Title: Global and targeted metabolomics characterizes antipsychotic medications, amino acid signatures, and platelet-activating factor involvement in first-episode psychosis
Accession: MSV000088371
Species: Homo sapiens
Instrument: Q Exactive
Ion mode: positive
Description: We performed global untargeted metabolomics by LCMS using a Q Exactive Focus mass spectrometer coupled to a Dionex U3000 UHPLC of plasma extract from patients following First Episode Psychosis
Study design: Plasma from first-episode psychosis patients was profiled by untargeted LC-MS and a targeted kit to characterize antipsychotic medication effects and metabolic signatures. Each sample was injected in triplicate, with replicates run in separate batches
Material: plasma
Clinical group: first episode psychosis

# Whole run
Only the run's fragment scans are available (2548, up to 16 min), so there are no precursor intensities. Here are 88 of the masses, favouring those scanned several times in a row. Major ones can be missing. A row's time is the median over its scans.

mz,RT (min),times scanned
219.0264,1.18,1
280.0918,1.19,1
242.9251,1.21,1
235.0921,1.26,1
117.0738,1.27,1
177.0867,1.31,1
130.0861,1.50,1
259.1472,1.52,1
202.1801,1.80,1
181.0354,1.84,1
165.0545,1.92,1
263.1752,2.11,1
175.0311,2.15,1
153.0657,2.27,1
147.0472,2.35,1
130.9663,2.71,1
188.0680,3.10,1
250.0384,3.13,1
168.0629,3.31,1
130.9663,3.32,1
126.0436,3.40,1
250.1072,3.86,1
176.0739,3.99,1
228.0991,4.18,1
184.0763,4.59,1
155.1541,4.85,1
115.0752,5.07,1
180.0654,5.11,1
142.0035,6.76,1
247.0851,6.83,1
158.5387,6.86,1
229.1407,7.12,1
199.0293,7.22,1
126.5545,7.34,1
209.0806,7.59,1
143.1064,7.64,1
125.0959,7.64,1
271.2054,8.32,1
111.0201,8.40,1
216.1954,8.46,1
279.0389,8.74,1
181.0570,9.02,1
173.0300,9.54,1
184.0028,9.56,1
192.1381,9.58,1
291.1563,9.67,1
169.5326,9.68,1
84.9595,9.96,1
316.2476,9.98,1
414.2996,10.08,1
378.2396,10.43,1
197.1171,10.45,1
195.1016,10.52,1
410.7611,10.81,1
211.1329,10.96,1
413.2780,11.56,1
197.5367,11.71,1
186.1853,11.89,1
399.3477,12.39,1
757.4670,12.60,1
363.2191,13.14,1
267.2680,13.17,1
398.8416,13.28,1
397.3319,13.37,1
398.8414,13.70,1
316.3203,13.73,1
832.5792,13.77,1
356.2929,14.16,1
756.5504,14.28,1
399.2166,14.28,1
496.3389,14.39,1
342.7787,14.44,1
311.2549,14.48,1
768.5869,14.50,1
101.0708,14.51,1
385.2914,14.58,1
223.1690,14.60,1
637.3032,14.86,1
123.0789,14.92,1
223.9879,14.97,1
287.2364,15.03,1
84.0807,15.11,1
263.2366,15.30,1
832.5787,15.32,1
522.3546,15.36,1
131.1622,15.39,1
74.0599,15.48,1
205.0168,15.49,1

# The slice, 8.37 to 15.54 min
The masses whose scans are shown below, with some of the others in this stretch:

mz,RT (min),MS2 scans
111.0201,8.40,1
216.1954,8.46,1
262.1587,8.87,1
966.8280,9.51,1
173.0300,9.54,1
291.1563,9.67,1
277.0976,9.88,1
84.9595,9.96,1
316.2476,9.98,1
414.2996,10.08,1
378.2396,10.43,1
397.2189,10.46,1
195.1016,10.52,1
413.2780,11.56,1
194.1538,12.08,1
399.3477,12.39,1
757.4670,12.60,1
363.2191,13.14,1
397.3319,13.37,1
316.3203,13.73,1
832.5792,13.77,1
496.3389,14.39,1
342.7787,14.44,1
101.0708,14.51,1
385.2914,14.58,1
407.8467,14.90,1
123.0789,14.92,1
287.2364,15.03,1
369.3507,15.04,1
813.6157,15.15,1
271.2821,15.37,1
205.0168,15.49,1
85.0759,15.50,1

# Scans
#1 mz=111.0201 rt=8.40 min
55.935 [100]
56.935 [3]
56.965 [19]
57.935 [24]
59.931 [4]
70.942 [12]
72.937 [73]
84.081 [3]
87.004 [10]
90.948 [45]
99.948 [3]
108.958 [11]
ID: Likely inorganic or metal-containing ion. Estimated probability 0.80.

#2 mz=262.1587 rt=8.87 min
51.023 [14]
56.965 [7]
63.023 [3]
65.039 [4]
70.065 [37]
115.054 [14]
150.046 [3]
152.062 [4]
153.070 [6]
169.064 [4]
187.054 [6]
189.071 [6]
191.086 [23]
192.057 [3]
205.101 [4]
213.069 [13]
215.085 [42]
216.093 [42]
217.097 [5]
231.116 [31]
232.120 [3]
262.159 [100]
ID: Ion formula C19H20N+; adduct and structure open. Estimated probability 1.00. Likely class: Dibenzocycloheptenes.
Fragment ions: m/z 262.159 precursor; m/z 231.116 C18H15+ loss of CH5N; m/z 216.093 C17H12+•; m/z 205.101 C16H13+ loss of C3H7N; m/z 191.086 C15H11+ loss of C4H9N; m/z 189.071 C15H9+ loss of C4H11N; m/z 153.070 C12H9+; m/z 115.054 C9H7+; m/z 70.065 C4H8N+; m/z 65.039 C5H5+; m/z 63.023 C5H3+; m/z 51.023 C4H3+

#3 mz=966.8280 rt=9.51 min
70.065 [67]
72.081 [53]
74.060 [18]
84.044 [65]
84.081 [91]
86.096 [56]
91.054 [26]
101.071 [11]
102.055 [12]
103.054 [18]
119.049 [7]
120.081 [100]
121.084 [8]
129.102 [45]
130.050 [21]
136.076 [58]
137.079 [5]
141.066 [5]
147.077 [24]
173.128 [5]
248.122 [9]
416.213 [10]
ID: Low-mass fragments fit 147.077 C5H11N2O3+, 141.066 C6H9N2O2+, 136.076 C8H10NO+, 130.050 C5H8NO3+, 129.102 C6H13N2O+, 120.081 C8H10N+, 103.054 C8H7+, 102.055 C4H8NO2+, 101.071 C4H9N2O+, 91.054 C7H7+, 86.096 C5H12N+, 84.081 C5H10N+, 84.044 C4H6NO+, 74.060 C3H8NO+, 72.081 C4H10N+, 70.065 C4H8N+. Formula: undetermined. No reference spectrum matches.

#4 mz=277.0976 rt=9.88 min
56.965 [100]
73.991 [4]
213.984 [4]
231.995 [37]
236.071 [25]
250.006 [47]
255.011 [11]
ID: Likely calcium adduct ion: CaC14H18N2Na+. Estimated probability 0.79.

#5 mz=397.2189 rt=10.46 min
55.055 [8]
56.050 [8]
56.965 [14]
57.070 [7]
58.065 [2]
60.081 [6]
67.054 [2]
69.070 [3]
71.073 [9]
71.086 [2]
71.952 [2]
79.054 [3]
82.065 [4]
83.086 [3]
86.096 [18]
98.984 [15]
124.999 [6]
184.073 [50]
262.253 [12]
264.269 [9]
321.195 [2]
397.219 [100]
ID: Low-mass fragments fit 86.096 C5H12N+, 83.086 C6H11+, 82.065 C5H8N+, 79.054 C6H7+, 69.070 C5H9+, 60.081 C3H10N+, 57.070 C4H9+, 56.050 C3H6N+, 55.055 C4H7+. Formula: undetermined. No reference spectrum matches.

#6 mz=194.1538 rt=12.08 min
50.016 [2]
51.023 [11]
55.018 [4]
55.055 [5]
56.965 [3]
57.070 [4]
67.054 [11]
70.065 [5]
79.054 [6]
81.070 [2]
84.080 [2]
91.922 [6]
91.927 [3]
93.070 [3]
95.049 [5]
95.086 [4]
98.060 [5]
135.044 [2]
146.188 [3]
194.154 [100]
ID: Ion formula probably C12H20NO+. Estimated probability 0.75.
Fragment ions: m/z 194.154 precursor; m/z 98.060 C5H8NO+ loss of C7H12; m/z 95.086 C7H11+ loss of C5H9NO; m/z 95.049 C6H7O+ loss of C6H13N; m/z 93.070 C7H9+; m/z 84.080 C5H10N+; m/z 81.070 C6H9+; m/z 79.054 C6H7+; m/z 70.065 C4H8N+; m/z 67.054 C5H7+; m/z 57.070 C4H9+; m/z 55.055 C4H7+; m/z 55.018 C3H3O+; m/z 51.023 C4H3+; m/z 50.016 C4H2+•

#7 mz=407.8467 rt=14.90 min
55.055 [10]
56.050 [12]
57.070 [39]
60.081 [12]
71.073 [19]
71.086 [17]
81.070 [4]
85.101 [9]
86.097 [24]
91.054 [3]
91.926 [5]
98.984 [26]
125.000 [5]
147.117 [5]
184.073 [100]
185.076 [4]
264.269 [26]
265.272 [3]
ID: Low-mass fragments fit 86.097 C5H12N+, 85.101 C6H13+, 71.086 C5H11+, 60.081 C3H10N+, 57.070 C4H9+, 56.050 C3H6N+, 55.055 C4H7+. Formula: undetermined. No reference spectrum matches.

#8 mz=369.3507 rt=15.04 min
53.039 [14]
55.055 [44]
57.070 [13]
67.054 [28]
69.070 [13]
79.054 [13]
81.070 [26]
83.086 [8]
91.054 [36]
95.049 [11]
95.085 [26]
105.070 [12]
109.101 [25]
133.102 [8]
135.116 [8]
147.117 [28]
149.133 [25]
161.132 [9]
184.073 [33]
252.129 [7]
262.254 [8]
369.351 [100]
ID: Low-mass fragments fit 161.132 C12H17+, 149.133 C11H17+, 147.117 C11H15+, 135.116 C10H15+, 109.101 C8H13+, 105.070 C8H9+, 95.085 C7H11+, 91.054 C7H7+, 83.086 C6H11+, 81.070 C6H9+, 79.054 C6H7+, 69.070 C5H9+, 67.054 C5H7+, 57.070 C4H9+, 55.055 C4H7+, 53.039 C4H5+. Formula: undetermined. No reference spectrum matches.

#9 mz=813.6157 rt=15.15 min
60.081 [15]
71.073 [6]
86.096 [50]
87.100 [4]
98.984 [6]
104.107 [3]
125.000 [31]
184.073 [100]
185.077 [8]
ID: Low-mass fragments fit 86.096 C5H12N+, 60.081 C3H10N+. Formula: undetermined. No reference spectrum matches.

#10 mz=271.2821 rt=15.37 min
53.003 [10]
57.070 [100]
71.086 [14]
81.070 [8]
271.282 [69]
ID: Ion formula C17H36NO+; adduct and structure open. What was isolated is the M+1 isotope of that ion. Estimated probability 0.94.

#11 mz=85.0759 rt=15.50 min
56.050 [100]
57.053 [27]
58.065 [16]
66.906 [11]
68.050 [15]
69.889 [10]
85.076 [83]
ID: Ion formula C4H9N2+; adduct and structure open. A better scan would help confirm this. Estimated probability 0.98.
Fragment ions: m/z 85.076 precursor; m/z 68.050 C4H6N+ loss of NH3; m/z 58.065 C3H8N+ loss of HCN; m/z 56.050 C3H6N+ loss of CH3N

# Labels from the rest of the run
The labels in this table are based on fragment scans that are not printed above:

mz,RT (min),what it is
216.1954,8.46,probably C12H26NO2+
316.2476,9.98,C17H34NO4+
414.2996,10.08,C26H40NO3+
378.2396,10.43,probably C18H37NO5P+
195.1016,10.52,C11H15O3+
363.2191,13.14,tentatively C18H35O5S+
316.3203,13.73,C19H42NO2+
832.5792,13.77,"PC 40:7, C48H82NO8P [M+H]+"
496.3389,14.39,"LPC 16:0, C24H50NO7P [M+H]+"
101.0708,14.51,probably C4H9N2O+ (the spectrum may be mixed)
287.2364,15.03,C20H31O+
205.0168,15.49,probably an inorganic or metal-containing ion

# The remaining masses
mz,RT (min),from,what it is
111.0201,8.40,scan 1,probably an inorganic or metal-containing ion
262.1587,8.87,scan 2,C19H20N+
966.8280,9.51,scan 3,unassigned
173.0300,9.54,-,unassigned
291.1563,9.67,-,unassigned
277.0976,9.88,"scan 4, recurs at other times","probably a calcium adduct ion (perhaps background, or a peak's tail)"
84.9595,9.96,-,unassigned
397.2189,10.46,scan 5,unassigned
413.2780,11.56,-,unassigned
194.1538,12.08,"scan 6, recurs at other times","tentatively C12H20NO+ (perhaps background, or a peak's tail)"
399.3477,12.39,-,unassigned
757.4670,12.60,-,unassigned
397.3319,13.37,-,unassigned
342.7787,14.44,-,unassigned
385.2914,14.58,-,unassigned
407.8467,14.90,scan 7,unassigned
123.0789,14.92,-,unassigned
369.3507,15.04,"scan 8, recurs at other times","unassigned (perhaps background, or a peak's tail)"
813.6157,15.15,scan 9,unassigned
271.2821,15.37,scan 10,perhaps an isotope peak of C17H36NO+
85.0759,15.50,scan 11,probably C4H9N2+